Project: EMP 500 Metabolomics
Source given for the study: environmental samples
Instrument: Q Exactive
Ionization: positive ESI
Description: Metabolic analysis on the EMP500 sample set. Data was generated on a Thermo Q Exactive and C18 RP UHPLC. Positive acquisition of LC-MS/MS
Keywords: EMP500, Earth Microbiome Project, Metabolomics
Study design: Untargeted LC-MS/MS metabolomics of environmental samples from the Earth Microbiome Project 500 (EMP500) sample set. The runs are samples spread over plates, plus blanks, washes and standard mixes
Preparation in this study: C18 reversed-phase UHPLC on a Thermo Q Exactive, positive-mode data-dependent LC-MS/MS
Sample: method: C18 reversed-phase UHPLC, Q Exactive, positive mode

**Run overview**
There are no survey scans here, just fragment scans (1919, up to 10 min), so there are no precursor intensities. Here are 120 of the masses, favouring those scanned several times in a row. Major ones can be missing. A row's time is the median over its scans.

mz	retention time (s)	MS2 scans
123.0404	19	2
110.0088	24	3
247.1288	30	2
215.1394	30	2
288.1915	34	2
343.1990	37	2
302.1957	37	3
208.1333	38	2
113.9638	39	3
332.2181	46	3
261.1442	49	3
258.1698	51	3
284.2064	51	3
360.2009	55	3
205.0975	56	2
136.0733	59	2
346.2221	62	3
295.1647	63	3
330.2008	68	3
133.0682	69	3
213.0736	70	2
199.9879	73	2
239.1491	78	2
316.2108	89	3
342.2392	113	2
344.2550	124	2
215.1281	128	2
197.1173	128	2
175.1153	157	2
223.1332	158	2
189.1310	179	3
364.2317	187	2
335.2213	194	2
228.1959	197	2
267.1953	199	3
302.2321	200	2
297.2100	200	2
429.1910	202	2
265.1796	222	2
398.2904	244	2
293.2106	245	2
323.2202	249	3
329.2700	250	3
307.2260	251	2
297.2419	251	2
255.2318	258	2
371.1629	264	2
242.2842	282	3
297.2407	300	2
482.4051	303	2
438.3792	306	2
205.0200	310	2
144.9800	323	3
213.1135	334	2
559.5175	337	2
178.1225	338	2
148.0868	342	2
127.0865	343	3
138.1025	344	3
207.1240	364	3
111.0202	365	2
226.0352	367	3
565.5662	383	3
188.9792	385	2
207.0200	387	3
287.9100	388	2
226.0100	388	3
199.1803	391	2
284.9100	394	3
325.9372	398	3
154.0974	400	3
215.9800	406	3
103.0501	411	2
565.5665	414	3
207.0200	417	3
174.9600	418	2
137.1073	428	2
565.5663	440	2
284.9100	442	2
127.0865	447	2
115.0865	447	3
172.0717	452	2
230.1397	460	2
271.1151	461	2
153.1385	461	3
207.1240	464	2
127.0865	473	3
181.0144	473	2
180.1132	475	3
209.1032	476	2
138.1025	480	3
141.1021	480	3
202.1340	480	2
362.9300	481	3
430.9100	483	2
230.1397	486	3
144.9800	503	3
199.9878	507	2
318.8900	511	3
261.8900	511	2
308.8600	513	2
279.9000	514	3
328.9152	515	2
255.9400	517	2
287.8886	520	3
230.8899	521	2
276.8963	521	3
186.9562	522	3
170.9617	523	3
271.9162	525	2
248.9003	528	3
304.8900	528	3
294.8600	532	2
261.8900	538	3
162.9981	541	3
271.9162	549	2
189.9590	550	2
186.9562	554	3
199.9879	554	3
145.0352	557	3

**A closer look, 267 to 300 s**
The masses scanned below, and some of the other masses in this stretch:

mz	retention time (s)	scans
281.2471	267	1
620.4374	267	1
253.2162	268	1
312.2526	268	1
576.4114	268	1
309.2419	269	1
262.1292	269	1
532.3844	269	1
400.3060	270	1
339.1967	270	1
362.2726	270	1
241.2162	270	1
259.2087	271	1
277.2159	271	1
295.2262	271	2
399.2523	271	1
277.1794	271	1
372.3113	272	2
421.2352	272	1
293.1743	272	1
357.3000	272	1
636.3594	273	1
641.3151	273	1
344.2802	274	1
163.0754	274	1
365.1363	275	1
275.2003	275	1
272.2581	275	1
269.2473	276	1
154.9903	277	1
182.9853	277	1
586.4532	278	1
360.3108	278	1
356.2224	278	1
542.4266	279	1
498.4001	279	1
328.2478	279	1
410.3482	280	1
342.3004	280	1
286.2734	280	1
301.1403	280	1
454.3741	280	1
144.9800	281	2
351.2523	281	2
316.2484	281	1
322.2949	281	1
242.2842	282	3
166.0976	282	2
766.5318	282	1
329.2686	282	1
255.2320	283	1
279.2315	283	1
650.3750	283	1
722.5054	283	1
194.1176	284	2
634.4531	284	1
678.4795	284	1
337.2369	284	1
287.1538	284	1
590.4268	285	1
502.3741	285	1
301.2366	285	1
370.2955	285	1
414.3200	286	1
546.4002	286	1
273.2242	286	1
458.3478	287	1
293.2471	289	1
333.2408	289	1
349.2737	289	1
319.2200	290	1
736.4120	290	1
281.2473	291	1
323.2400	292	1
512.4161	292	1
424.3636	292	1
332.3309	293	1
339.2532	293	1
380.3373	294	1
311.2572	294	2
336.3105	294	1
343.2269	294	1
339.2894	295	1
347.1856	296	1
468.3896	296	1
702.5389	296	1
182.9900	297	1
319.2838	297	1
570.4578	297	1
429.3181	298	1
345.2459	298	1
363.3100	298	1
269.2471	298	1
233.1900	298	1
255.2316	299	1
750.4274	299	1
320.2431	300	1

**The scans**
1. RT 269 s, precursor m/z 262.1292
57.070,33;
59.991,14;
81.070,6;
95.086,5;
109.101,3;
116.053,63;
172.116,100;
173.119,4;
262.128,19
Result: C12H24NOS2+; most likely C12H23NOS2 as [M+H]+. No structure assigned.
Peak assignments:
  262.128 C12H24NOS2+ precursor
  172.116 C9H18NS+ loss of C3H6OS
  116.053 C5H10NS+ loss of C7H14OS
  95.086 C7H11+ loss of C5H13NOS2
  81.070 C6H9+ loss of C6H15NOS2
  59.991 CH2NS+
  57.070 C4H9+
Candidates for C12H23NOS2 [M+H]+, with the chance of each:
  CCCCN(CCCC)C(=S)SCC(C)=O (in silico) (0.15)
  CCCCN(CCCC)C(=S)SCC1CO1 (in silico) (0.03)
  something else (0.82)

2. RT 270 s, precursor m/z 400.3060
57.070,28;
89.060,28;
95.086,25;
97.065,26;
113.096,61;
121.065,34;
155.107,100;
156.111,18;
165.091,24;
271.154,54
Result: Best ion formula, uncertain: C22H42NO5+. This scan alone may not settle the call.
Peak assignments:
  271.154 C14H23O5+ loss of C8H19N
  165.091 C10H13O2+
  155.107 C9H15O2+
  121.065 C8H9O+
  113.096 C7H13O+
  97.065 C6H9O+
  95.086 C7H11+
  57.070 C4H9+

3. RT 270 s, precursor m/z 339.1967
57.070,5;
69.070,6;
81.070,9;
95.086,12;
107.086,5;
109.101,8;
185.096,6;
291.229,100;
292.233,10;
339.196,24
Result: Best ion formula, uncertain: C22H27O3+. This scan alone may not settle the call. Some main peaks are unassigned, so the spectrum may be mixed.

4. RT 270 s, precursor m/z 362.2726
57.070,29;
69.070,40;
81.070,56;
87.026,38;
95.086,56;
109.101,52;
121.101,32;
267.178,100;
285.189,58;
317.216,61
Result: C19H40NO3S+; most likely C19H36O3S as [M+NH4]+. No structure assigned.
Peak assignments:
  317.216 C17H33O3S+ loss of C2H7N
  285.189 C16H29O2S+
  267.178 C16H27OS+
  121.101 C9H13+
  109.101 C8H13+
  95.086 C7H11+
  87.026 C4H7S+
  81.070 C6H9+
  69.070 C5H9+
  57.070 C4H9+

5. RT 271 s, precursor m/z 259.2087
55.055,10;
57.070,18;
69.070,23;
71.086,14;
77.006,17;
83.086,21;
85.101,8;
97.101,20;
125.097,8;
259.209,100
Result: Formula candidates: C15H31OS+, score 0.75. The first would be C15H30OS as [M+H]+. Under C15H31OS+: fragment formulas: 125.097 C8H13O+, 97.101 C7H13+, 85.101 C6H13+, 83.086 C6H11+, 77.006 C2H5OS+, 71.086 C5H11+, 69.070 C5H9+, 57.070 C4H9+, 55.055 C4H7+. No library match. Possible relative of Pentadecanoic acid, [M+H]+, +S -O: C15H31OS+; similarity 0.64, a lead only.

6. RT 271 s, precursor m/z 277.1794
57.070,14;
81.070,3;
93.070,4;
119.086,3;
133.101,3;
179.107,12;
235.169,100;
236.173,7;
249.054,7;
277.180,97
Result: C17H25O3+; most likely C17H24O3 as [M+H]+. No structure assigned.
Peak assignments:
  277.180 C17H25O3+ precursor
  235.169 C15H23O2+ loss of C2H2O
  179.107 C11H15O2+ loss of C6H10O
  57.070 C4H9+
Candidates for C17H24O3 [M+H]+, with the chance of each:
  (2,6-ditert-butyl-4-formylphenyl) acetate, CC(=O)Oc1c(C(C)(C)C)cc(C=O)cc1C(C)(C)C (0.37)
  (3,6-ditert-butyl-2-formylphenyl) acetate, CC(=O)Oc1c(C(C)(C)C)ccc(C(C)(C)C)c1C=O (0.05)
  (2,4-ditert-butyl-6-formylphenyl) acetate, CC(=O)Oc1c(C=O)cc(C(C)(C)C)cc1C(C)(C)C (0.04)
  something else (0.54)

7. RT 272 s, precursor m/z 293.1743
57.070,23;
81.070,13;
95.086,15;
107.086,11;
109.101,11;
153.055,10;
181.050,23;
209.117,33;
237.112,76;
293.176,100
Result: C17H25O4+; most likely C17H24O4 as [M+H]+. No structure assigned. This scan alone may not settle the call.
Peak assignments:
  293.176 C17H25O4+ precursor
  237.112 C13H17O4+ loss of C4H8
  209.117 C12H17O3+ loss of C5H8O
  181.050 C9H9O4+ loss of C8H16
  153.055 C8H9O3+ loss of C9H16O
  109.101 C8H13+ loss of C9H12O4
  107.086 C8H11+ loss of C9H14O4
  95.086 C7H11+ loss of C10H14O4
  81.070 C6H9+
  57.070 C4H9+

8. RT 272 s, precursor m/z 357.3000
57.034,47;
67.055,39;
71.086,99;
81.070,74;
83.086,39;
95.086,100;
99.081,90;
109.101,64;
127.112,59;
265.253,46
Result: C21H41O4+; most likely C21H40O4 as [M+H]+. No structure assigned. Likely class: Glycerolipids.
Peak assignments:
  265.253 C18H33O+ loss of C3H8O3
  127.112 C8H15O+
  109.101 C8H13+
  99.081 C6H11O+
  95.086 C7H11+
  83.086 C6H11+
  81.070 C6H9+
  71.086 C5H11+
  67.055 C5H7+
  57.034 C3H5O+

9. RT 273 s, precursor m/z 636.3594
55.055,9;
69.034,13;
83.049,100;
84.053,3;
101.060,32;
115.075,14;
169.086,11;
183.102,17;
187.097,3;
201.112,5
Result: C30H54NO13+; most likely C30H50O13 as [M+NH4]+. No structure assigned.
Peak assignments:
  201.112 C10H17O4+
  183.102 C10H15O3+
  169.086 C9H13O3+
  115.075 C6H11O2+
  101.060 C5H9O2+
  83.049 C5H7O+
  69.034 C4H5O+
  55.055 C4H7+

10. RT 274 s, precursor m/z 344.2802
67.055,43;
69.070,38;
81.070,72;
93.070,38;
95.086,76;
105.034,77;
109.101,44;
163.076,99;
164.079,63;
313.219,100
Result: C19H38NO4+; most likely C19H34O4 as [M+NH4]+. No structure assigned.
Peak assignments:
  163.076 C10H11O2+
  109.101 C8H13+
  105.034 C7H5O+
  95.086 C7H11+
  93.070 C7H9+
  81.070 C6H9+
  69.070 C5H9+
  67.055 C5H7+

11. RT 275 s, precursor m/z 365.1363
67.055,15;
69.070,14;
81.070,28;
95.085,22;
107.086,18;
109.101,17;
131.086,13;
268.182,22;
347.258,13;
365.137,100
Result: Best ion formula, uncertain: C20H22NaO5+.
Peak assignments:
  365.137 C20H22NaO5+ precursor
  131.086 C10H11+
  109.101 C8H13+
  107.086 C8H11+
  95.085 C7H11+
  81.070 C6H9+
  69.070 C5H9+
  67.055 C5H7+

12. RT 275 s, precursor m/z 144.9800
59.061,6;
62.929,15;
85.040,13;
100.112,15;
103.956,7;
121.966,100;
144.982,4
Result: Formula: undetermined. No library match.

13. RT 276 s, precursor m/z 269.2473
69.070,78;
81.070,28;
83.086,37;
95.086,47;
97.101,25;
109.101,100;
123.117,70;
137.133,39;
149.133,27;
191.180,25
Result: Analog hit: FA 18:1 | [M+H]+ | delta -14.0157 | -CH2. (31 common, 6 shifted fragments) Formula C17H32O2, [M+H]+. Most simply one CH2 fewer (demethylated form or lower homolog), position undetermined. The link is tentative.
Peak assignments:
  191.180 C14H23+
  137.133 C10H17+ loss of C7H16O2
  123.117 C9H15+ loss of C8H18O2
  109.101 C8H13+ loss of C9H20O2
  97.101 C7H13+ loss of C10H20O2
  95.086 C7H11+ loss of C10H22O2
  83.086 C6H11+ loss of C11H22O2
  81.070 C6H9+ loss of C11H24O2
  69.070 C5H9+

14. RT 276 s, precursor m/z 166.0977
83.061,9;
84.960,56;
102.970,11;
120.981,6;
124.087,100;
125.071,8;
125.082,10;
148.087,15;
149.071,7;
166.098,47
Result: Best ion formula, uncertain: C8H12N3O+.
Peak assignments:
  166.098 C8H12N3O+ precursor
  149.071 C8H9N2O+ loss of NH3
  148.087 C8H10N3+ loss of H2O
  125.071 C6H9N2O+ loss of C2H3N
  124.087 C6H10N3+ loss of C2H2O
  83.061 C4H7N2+ loss of C4H5NO
Candidates for C8H11N3O [M+H]+, with the chance of each:
  N-(4,6-dimethylpyrimidin-2-yl)acetamide, CC(=O)Nc1nc(C)cc(C)n1 (0.04)
  1-(4,6-dimethyl-1,3,5-triazin-2-yl)propan-2-one, CC(=O)Cc1nc(C)nc(C)n1 (0.03)
  N-(2,6-dimethylpyrimidin-4-yl)acetamide, CC(=O)Nc1cc(C)nc(C)n1 (in silico) (0.03)
  something else (0.90)

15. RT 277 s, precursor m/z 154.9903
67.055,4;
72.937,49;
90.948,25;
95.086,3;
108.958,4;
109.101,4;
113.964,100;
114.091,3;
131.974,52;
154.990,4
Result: Reads as inorganic or metal-containing ion.

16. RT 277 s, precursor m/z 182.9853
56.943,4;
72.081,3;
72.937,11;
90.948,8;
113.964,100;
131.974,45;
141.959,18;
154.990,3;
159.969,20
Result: Reads as inorganic or metal-containing ion.

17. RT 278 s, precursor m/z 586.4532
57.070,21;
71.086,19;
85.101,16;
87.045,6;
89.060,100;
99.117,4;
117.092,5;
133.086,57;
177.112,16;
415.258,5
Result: [M+NH4]+ of C29H60O10; a weak lead is CCCCCCCCCCCOCCOCCOCCOCCOCCOCCOCCOCCOCCO or something close to it. Likely class: Organooxygen compounds.
Peak assignments:
  177.112 C8H17O4+
  133.086 C6H13O3+
  117.092 C6H13O2+
  89.060 C4H9O2+
  87.045 C4H7O2+
  85.101 C6H13+
  71.086 C5H11+
  57.070 C4H9+

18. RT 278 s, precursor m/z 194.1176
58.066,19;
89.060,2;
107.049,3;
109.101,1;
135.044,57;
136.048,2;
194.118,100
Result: C11H16NO2+; most likely C11H16NO2 as [M]+. No structure assigned.
Peak assignments:
  194.118 C11H16NO2+ precursor
  135.044 C8H7O2+ loss of C3H9N
  107.049 C7H7O+ loss of C4H9NO
  58.066 C3H8N+ loss of C8H8O2
Candidates for C11H16NO2 [M]+, with the chance of each:
  (4-carboxyphenyl)methyl-trimethylazanium, C[N+](C)(C)Cc1ccc(C(=O)O)cc1 (0.57)
  (3-carboxyphenyl)methyl-trimethylazanium, C[N+](C)(C)Cc1cccc(C(=O)O)c1 (0.06)
  something else (0.37)

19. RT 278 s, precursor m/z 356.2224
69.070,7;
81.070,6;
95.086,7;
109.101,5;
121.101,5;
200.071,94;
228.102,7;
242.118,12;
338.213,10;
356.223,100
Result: The ion is C22H30NO3+. Likely class: Pyridines and derivatives.
Peak assignments:
  356.223 C22H30NO3+ precursor
  338.213 C22H28NO2+ loss of H2O
  242.118 C15H16NO2+ loss of C7H14O
  228.102 C14H14NO2+ loss of C8H16O
  200.071 C12H10NO2+ loss of C10H20O
  121.101 C9H13+
  109.101 C8H13+
  95.086 C7H11+
  81.070 C6H9+
  69.070 C5H9+

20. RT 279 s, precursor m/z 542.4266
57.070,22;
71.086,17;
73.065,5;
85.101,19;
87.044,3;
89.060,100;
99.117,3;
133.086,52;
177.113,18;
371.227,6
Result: [M+NH4]+ of C27H56O9; a weak lead is CCCCCCCCCCCOCCOCCOCCOCCOCCOCCOCCOCCO or something close to it. Likely class: Organooxygen compounds.
Peak assignments:
  371.227 C16H35O9+ loss of C11H25N
  177.113 C8H17O4+
  133.086 C6H13O3+
  89.060 C4H9O2+
  85.101 C6H13+
  73.065 C4H9O+
  71.086 C5H11+
  57.070 C4H9+

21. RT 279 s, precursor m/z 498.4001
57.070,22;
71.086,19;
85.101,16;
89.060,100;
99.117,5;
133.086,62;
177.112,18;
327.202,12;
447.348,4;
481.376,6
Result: [M+NH4]+ of C25H52O8; a weak lead is CCCCCCCCCCCOCCOCCOCCOCCOCCOCCOCCO or something close to it. Likely class: Organooxygen compounds.
Peak assignments:
  481.376 C25H53O8+ loss of NH3
  327.202 C14H31O8+ loss of C11H25N
  177.112 C8H17O4+
  133.086 C6H13O3+
  99.117 C7H15+
  89.060 C4H9O2+
  85.101 C6H13+
  71.086 C5H11+
  57.070 C4H9+

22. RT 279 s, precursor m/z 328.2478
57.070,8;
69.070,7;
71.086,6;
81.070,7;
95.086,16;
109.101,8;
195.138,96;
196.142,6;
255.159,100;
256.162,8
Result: C18H34NO4+; most likely C18H30O4 as [M+NH4]+. No structure assigned.
Peak assignments:
  255.159 C14H23O4+ loss of C4H11N
  195.138 C12H19O2+ loss of C6H15NO2
  109.101 C8H13+
  95.086 C7H11+
  81.070 C6H9+
  71.086 C5H11+
  69.070 C5H9+
  57.070 C4H9+

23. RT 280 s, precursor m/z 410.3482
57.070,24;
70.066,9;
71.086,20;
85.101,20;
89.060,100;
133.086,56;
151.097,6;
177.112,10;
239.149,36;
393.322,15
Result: [M+NH4]+ of C21H44O6; a weak lead is 2-[2-[2-[2-(2-undecoxyethoxy)ethoxy]ethoxy]ethoxy]ethanol, CCCCCCCCCCCOCCOCCOCCOCCOCCO or something close to it. Likely class: Organooxygen compounds.
Peak assignments:
  393.322 C21H45O6+ loss of NH3
  239.149 C10H23O6+ loss of C11H25N
  151.097 C6H15O4+
  85.101 C6H13+
  71.086 C5H11+
  57.070 C4H9+

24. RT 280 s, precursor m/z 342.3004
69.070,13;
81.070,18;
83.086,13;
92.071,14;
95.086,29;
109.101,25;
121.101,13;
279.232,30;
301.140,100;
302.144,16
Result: C20H40NO3+; most likely C20H36O3 as [M+NH4]+. No structure assigned.
Peak assignments:
  279.232 C18H31O2+
  121.101 C9H13+
  109.101 C8H13+
  95.086 C7H11+
  83.086 C6H11+
  81.070 C6H9+
  69.070 C5H9+

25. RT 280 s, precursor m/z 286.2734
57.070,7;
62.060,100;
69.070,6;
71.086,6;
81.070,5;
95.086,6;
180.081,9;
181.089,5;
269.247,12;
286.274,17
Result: [M+H]+ of Pentadecanoyl Ethanolamide (C17H35NO2); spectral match. CCCCCCCCCCCCCCC(=O)NCCO In shorthand, NAE 15:0. The spectrum does not place double bonds or branches. Compound class: Organonitrogen compounds.
Peak assignments:
  286.274 C17H36NO2+ precursor
  269.247 C17H33O2+ loss of NH3
  95.086 C7H11+
  81.070 C6H9+
  71.086 C5H11+
  69.070 C5H9+
  62.060 C2H8NO+
  57.070 C4H9+

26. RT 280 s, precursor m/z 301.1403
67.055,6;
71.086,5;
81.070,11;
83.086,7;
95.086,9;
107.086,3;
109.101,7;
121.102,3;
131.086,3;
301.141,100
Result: Best ion formula, uncertain: C16H22NaO4+.
Peak assignments:
  301.141 C16H22NaO4+ precursor
  131.086 C10H11+ loss of C6H11NaO4
  121.102 C9H13+ loss of C7H9NaO4
  109.101 C8H13+ loss of C8H9NaO4
  107.086 C8H11+ loss of C8H11NaO4
  95.086 C7H11+
  83.086 C6H11+
  81.070 C6H9+
  71.086 C5H11+
  67.055 C5H7+

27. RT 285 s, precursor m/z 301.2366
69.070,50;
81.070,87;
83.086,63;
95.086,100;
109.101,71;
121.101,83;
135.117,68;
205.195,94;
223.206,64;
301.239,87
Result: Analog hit: MG 16:1 | [M+H]+ | delta -28.0313 | -C2H4. (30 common, 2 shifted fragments) Likely C17H32O4, observed as [M+H]+. Suggests C2H4 fewer (chain two carbons shorter). Treat the relationship as a lead only.
Peak assignments:
  301.239 C17H33O4+ precursor
  135.117 C10H15+
  121.101 C9H13+
  109.101 C8H13+ loss of C9H20O4
  95.086 C7H11+
  83.086 C6H11+
  81.070 C6H9+
  69.070 C5H9+

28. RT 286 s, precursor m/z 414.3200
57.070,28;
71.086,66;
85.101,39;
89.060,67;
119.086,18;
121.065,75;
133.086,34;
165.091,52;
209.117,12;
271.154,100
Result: [M+NH4]+ of C23H40O5; a weak lead is nonoxynol 4, CCCCCCCCCc1ccc(OCCOCCOCCOCCO)cc1 or something close to it.
Peak assignments:
  271.154 C14H23O5+ loss of C9H21N
  209.117 C12H17O3+
  165.091 C10H13O2+
  121.065 C8H9O+
  119.086 C9H11+
  85.101 C6H13+
  71.086 C5H11+
  57.070 C4H9+

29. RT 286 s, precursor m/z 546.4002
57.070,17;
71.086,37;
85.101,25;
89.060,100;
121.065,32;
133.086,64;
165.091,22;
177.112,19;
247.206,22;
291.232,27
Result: [M+NH4]+ of C29H52O8; a weak lead is CCCCCCCCCc1ccc(OCCOCCOCCOCCOCCOCCOCCO)cc1 or something close to it. Likely class: Benzene and substituted derivatives.
Peak assignments:
  291.232 C19H31O2+
  247.206 C17H27O+
  165.091 C10H13O2+
  121.065 C8H9O+
  85.101 C6H13+
  71.086 C5H11+
  57.070 C4H9+
Candidates for C29H52O8 [M+NH4]+, with the chance of each:
  CCCCCCCCCc1ccc(OCCOCCOCCOCCOCCOCCOCCO)cc1 (0.22)
  CCCCCCC(C)(C)c1ccc(OCCOCCOCCOCCOCCOCCOCCO)cc1 (0.18)
  something else (0.60)

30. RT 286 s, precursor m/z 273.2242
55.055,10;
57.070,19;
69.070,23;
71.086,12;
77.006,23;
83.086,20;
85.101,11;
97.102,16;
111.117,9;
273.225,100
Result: Fragments with one fitting formula: 111.117 C8H15+, 97.102 C7H13+, 85.101 C6H13+, 83.086 C6H11+, 71.086 C5H11+, 69.070 C5H9+, 57.070 C4H9+, 55.055 C4H7+. Formula: undetermined. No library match.

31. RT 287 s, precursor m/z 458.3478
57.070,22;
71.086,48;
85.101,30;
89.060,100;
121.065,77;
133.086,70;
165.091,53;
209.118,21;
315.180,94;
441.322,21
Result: C25H48NO6+; most likely C25H44O6 as [M+NH4]+. No structure assigned. Likely class: Benzene and substituted derivatives.
Peak assignments:
  441.322 C25H45O6+ loss of NH3
  315.180 C16H27O6+ loss of C9H21N
  209.118 C12H17O3+
  165.091 C10H13O2+
  121.065 C8H9O+
  85.101 C6H13+
  71.086 C5H11+
  57.070 C4H9+
Candidates for C25H44O6 [M+NH4]+, with the chance of each:
  CCCCCCC(C)(C)c1ccc(OCCOCCOCCOCCOCCO)cc1 (0.28)
  CCCCCCCCCc1ccc(OCCOCCOCCOCCOCCO)cc1 (0.14)
  something else (0.58)

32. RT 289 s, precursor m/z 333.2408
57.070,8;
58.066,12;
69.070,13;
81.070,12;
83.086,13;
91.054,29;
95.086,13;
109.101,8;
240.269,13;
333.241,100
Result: The ion is C21H33O3+. This scan alone may not settle the call.
Peak assignments:
  333.241 C21H33O3+ precursor
  109.101 C8H13+
  95.086 C7H11+
  91.054 C7H7+
  83.086 C6H11+
  81.070 C6H9+
  69.070 C5H9+
  57.070 C4H9+

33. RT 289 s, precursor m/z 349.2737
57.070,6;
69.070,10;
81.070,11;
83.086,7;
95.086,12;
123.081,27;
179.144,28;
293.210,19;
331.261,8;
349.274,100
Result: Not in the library, but it fragments like FA 18:3 methyl ester offset by +56.0262 = +C3H4O. 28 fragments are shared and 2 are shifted. Likely C22H36O3, observed as [M+H]+. The link is tentative.
Peak assignments:
  349.274 C22H37O3+ precursor
  293.210 C18H29O3+ loss of C4H8
  179.144 C12H19O+ loss of C10H18O2
  123.081 C8H11O+
  95.086 C7H11+
  83.086 C6H11+
  81.070 C6H9+
  69.070 C5H9+
  57.070 C4H9+

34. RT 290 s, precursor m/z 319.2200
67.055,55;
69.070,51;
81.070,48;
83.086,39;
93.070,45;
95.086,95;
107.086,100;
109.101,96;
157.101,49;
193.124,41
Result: Fragments with one fitting formula: 157.101 C12H13+, 109.101 C8H13+, 107.086 C8H11+, 95.086 C7H11+, 93.070 C7H9+, 83.086 C6H11+, 81.070 C6H9+, 69.070 C5H9+, 67.055 C5H7+. Formula: undetermined. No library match.

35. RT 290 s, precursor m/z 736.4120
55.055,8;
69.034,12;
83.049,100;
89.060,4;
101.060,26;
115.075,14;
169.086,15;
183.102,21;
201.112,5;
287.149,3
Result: Best ion formula, uncertain: C35H62NO15+.
Peak assignments:
  201.112 C10H17O4+
  183.102 C10H15O3+
  169.086 C9H13O3+
  115.075 C6H11O2+
  101.060 C5H9O2+
  83.049 C5H7O+
  69.034 C4H5O+
  55.055 C4H7+

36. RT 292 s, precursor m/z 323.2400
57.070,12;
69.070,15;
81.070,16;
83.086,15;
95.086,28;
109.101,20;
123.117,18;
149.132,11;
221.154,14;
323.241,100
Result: Fragments with one fitting formula: 149.132 C11H17+, 123.117 C9H15+, 109.101 C8H13+, 95.086 C7H11+, 83.086 C6H11+, 81.070 C6H9+, 69.070 C5H9+, 57.070 C4H9+. Formula: undetermined. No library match.

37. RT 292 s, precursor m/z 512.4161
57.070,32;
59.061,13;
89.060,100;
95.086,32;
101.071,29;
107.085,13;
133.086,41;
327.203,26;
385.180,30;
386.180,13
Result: Best ion formula, uncertain: C26H58NO8+.
Peak assignments:
  327.203 C14H31O8+ loss of C12H27N
  133.086 C6H13O3+
  107.085 C8H11+
  95.086 C7H11+
  89.060 C4H9O2+
  57.070 C4H9+
Candidates for C26H54O8 [M+NH4]+, with the chance of each:
  Dodecylheptaglycol, CCCCCCCCCCCCOCCOCCOCCOCCOCCOCCOCCO (0.34)
  something else (0.66)

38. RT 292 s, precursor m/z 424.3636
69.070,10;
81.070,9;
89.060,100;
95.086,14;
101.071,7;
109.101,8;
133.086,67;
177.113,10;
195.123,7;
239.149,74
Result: Likely Laureth-5, CCCCCCCCCCCCOCCOCCOCCOCCOCCO or a close isomer (C22H46O6, [M+NH4]+). Likely class: Organooxygen compounds.
Peak assignments:
  239.149 C10H23O6+ loss of C12H27N
  195.123 C8H19O5+
  109.101 C8H13+
  95.086 C7H11+
  81.070 C6H9+
  69.070 C5H9+
Candidates for C22H46O6 [M+NH4]+, with the chance of each:
  Laureth-5, CCCCCCCCCCCCOCCOCCOCCOCCOCCO (0.19)
  CCCCCCCCCCC(C)OCCOCCOCCOCCOCCO (0.08)
  CCCCCCCCCC(CC)OCCOCCOCCOCCOCCO (0.05)
  something else (0.68)

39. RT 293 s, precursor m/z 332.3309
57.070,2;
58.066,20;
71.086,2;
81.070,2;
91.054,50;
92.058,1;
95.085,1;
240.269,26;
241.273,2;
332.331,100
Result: Likely Benzyl-dimethyl-tetradecylammonium, CCCCCCCCCCCCCC[N+](C)(C)Cc1ccccc1 or a close isomer (C23H42N, [M]+). Likely class: Benzene and substituted derivatives.
Peak assignments:
  332.331 C23H42N+ precursor
  240.269 C16H34N+ loss of C7H8
  91.054 C7H7+
  58.066 C3H8N+

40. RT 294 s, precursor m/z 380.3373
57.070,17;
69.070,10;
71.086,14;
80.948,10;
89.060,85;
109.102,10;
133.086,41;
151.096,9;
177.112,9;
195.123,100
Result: [M+NH4]+ of C20H42O5; a weak lead is 3,6,9,12-Tetraoxatetracosan-1-ol, CCCCCCCCCCCCOCCOCCOCCOCCO or something close to it. Likely class: Organooxygen compounds.
Peak assignments:
  195.123 C8H19O5+ loss of C12H27N
  151.096 C6H15O4+
  109.102 C8H13+
  71.086 C5H11+
  69.070 C5H9+
  57.070 C4H9+

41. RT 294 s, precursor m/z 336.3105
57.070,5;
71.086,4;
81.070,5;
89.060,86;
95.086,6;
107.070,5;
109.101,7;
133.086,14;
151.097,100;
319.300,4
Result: [M+NH4]+ of C18H38O4; a weak lead is Triethylene Glycol Monododecyl Ether, CCCCCCCCCCCCOCCOCCOCCO or something close to it. Likely class: Organooxygen compounds.
Peak assignments:
  151.097 C6H15O4+ loss of C12H27N
  109.101 C8H13+
  107.070 C4H11O3+
  95.086 C7H11+
  81.070 C6H9+
  71.086 C5H11+
  57.070 C4H9+

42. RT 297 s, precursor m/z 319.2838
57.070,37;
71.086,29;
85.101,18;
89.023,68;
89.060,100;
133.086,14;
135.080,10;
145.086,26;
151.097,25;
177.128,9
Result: Elutes with scan 41, and the two masses fit one molecule, C18H38O4, as [M+NH4]+ there and [M+H]+ here. C18H38O4, [M+H]+: Triethylene Glycol Monododecyl Ether or an isomer (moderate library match). CCCCCCCCCCCCOCCOCCOCCO Chain, branch and double-bond positions are not determined.
Peak assignments:
  151.097 C6H15O4+ loss of C12H24
  85.101 C6H13+
  71.086 C5H11+
  57.070 C4H9+

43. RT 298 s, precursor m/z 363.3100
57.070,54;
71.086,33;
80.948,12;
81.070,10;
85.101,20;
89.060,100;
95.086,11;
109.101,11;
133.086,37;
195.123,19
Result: Appears at about the same time as scan 40, and the two masses fit one molecule, C20H42O5, as [M+NH4]+ there and [M+H]+ here. Formula C20H42O5, ion [M+H]+. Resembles 3,6,9,12-Tetraoxatetracosan-1-ol (O(CCO)CCOCCOCCOCCCCCCCCCCCC) but not peak for peak; possibly an isomer. Chain isomers are possible.
Peak assignments:
  195.123 C8H19O5+ loss of C12H24
  85.101 C6H13+
  71.086 C5H11+
  57.070 C4H9+

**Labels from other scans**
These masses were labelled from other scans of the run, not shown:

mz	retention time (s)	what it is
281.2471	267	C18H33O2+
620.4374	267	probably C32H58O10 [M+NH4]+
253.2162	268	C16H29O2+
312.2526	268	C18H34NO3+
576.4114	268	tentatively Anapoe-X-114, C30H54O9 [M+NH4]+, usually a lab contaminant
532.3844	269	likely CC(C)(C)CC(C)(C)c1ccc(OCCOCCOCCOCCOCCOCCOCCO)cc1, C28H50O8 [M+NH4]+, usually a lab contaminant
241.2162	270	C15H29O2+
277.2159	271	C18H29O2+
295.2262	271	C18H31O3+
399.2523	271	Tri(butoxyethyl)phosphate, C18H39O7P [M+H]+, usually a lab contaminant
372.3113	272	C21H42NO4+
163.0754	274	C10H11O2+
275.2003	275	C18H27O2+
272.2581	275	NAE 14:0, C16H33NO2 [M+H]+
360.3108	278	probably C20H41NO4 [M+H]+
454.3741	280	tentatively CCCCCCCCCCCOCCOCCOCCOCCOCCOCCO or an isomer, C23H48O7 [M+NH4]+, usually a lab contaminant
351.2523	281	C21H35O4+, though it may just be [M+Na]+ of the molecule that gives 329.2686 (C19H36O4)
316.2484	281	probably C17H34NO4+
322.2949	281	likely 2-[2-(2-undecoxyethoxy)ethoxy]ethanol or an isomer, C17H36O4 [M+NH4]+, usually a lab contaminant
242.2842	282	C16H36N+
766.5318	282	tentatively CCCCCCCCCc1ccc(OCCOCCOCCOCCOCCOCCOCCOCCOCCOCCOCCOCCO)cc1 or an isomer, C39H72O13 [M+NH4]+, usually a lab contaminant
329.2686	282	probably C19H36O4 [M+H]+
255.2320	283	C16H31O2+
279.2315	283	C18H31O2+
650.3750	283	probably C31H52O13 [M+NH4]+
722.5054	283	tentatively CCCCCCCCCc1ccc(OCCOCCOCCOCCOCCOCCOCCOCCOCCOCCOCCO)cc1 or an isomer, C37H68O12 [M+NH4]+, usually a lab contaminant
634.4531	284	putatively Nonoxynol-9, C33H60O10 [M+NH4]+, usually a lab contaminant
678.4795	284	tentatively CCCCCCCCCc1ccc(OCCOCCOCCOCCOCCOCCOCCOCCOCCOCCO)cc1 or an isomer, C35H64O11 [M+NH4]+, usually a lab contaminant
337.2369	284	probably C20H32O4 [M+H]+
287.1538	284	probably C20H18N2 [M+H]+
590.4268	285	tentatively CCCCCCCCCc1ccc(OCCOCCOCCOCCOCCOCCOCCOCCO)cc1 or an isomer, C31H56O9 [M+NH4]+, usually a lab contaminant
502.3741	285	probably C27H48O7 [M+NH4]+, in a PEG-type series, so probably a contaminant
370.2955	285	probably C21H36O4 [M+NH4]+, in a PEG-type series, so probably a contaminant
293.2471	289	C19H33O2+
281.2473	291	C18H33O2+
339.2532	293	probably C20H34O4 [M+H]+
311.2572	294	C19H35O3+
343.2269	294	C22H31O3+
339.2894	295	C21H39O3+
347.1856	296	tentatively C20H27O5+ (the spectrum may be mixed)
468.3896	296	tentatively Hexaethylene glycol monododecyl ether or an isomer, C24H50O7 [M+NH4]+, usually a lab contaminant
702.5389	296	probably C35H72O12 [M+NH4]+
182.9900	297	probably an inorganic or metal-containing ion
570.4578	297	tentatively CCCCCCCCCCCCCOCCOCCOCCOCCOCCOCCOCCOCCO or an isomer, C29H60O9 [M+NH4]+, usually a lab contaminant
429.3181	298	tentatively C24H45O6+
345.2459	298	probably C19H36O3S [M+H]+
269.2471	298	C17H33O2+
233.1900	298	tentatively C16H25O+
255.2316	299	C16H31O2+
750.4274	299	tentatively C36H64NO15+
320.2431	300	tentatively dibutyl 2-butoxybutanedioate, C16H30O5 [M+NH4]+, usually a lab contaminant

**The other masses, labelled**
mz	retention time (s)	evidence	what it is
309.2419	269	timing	probably [M+H-H2O]+ of the molecule that gives 344.2802 (C19H34O4)
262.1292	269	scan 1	probably C12H23NOS2 [M+H]+
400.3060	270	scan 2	tentatively C22H42NO5+
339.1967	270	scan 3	tentatively C22H27O3+ (the spectrum may be mixed)
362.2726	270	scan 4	probably C19H36O3S [M+NH4]+
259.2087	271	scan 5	unknown
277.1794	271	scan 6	probably C17H24O3 [M+H]+
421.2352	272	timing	probably [M+Na]+ of the molecule that gives 399.2523 (Tri(butoxyethyl)phosphate), usually a lab contaminant
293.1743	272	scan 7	probably C17H24O4 [M+H]+
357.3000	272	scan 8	probably C21H40O4 [M+H]+
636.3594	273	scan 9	probably C30H50O13 [M+NH4]+
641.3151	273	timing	probably [M+Na]+ of the molecule that gives 636.3594 (C30H50O13)
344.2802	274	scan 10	probably C19H34O4 [M+NH4]+
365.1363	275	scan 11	tentatively C20H22NaO5+
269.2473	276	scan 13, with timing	probably [M+H-NH3]+ of the molecule that gives 286.2734 (putatively Pentadecanoyl Ethanolamide or an isomer)
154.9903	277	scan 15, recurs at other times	probably an inorganic or metal-containing ion (perhaps background, or a peak's tail)
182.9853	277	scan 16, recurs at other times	probably an inorganic or metal-containing ion (perhaps background, or a peak's tail)
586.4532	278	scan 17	tentatively CCCCCCCCCCCOCCOCCOCCOCCOCCOCCOCCOCCOCCO or an isomer, C29H60O10 [M+NH4]+, usually a lab contaminant
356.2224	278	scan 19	C22H30NO3+
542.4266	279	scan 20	tentatively CCCCCCCCCCCOCCOCCOCCOCCOCCOCCOCCOCCO or an isomer, C27H56O9 [M+NH4]+, usually a lab contaminant
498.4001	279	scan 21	tentatively CCCCCCCCCCCOCCOCCOCCOCCOCCOCCOCCO or an isomer, C25H52O8 [M+NH4]+, usually a lab contaminant
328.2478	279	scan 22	probably C18H30O4 [M+NH4]+
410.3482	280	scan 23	tentatively 2-[2-[2-[2-(2-undecoxyethoxy)ethoxy]ethoxy]ethoxy]ethanol or an isomer, C21H44O6 [M+NH4]+, usually a lab contaminant
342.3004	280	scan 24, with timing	probably [M+H-H2O]+ of the molecule that gives 360.3108 (C20H41NO4)
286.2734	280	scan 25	putatively Pentadecanoyl Ethanolamide or an isomer, C17H35NO2 [M+H]+
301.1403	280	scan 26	tentatively C16H22NaO4+
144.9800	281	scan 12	unknown
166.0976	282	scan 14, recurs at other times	tentatively C8H12N3O+ (perhaps background, or a peak's tail)
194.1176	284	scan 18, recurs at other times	probably C11H16NO2 [M]+ (perhaps background, or a peak's tail)
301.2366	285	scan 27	probably C17H32O4 [M+H]+
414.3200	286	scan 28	tentatively nonoxynol 4 or an isomer, C23H40O5 [M+NH4]+, usually a lab contaminant
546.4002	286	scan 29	tentatively CCCCCCCCCc1ccc(OCCOCCOCCOCCOCCOCCOCCO)cc1 or an isomer, C29H52O8 [M+NH4]+, usually a lab contaminant
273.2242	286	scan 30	unknown
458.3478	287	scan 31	probably C25H44O6 [M+NH4]+, in a PEG-type series, so probably a contaminant
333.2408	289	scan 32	probably C21H33O3+
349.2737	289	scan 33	probably C22H36O3 [M+H]+
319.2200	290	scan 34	unknown
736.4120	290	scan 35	tentatively C35H62NO15+
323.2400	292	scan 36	unknown
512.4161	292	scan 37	tentatively C26H58NO8+, in a PEG-type series, so probably a contaminant
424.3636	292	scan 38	likely Laureth-5 or an isomer, C22H46O6 [M+NH4]+, usually a lab contaminant
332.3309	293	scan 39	likely Benzyl-dimethyl-tetradecylammonium or an isomer, C23H42N [M]+, usually a lab contaminant
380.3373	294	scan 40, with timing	probably [M+NH4]+ of the molecule that gives 363.3100 (tentatively 3,6,9,12-Tetraoxatetracosan-1-ol or an isomer), usually a lab contaminant
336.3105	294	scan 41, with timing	probably [M+NH4]+ of the molecule that gives 319.2838 (tentatively Triethylene Glycol Monododecyl Ether or an isomer), usually a lab contaminant
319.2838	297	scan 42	tentatively Triethylene Glycol Monododecyl Ether or an isomer, C18H38O4 [M+H]+, usually a lab contaminant
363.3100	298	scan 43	tentatively 3,6,9,12-Tetraoxatetracosan-1-ol or an isomer, C20H42O5 [M+H]+, usually a lab contaminant

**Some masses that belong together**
- At 271 s, 2 masses probably come from one molecule, Tri(butoxyethyl)phosphate (C18H39O7P), usually a lab contaminant: 399.2523 [M+H]+ and 421.2352 [M+Na]+.
- At 273 s, 2 masses probably come from one molecule, C30H50O13: 636.3594 [M+NH4]+ and 641.3151 [M+Na]+.
- At 274 s, 2 masses probably come from one molecule, C19H34O4: 344.2802 [M+NH4]+ and 309.2419 [M+H-H2O]+.
- At 278 s, 2 masses probably come from one molecule, C20H41NO4: 360.3108 [M+H]+ and 342.3004 [M+H-H2O]+.
- At 280 s, 2 masses probably come from one molecule, putatively Pentadecanoyl Ethanolamide or an isomer (C17H35NO2): 286.2734 [M+H]+ and 269.2473 [M+H-NH3]+.
- At 297 s, 2 masses probably come from one molecule, tentatively Triethylene Glycol Monododecyl Ether or an isomer (C18H38O4), usually a lab contaminant: 319.2838 [M+H]+ and 336.3105 [M+NH4]+.
- At 298 s, 2 masses probably come from one molecule, tentatively 3,6,9,12-Tetraoxatetracosan-1-ol or an isomer (C20H42O5), usually a lab contaminant: 363.3100 [M+H]+ and 380.3373 [M+NH4]+.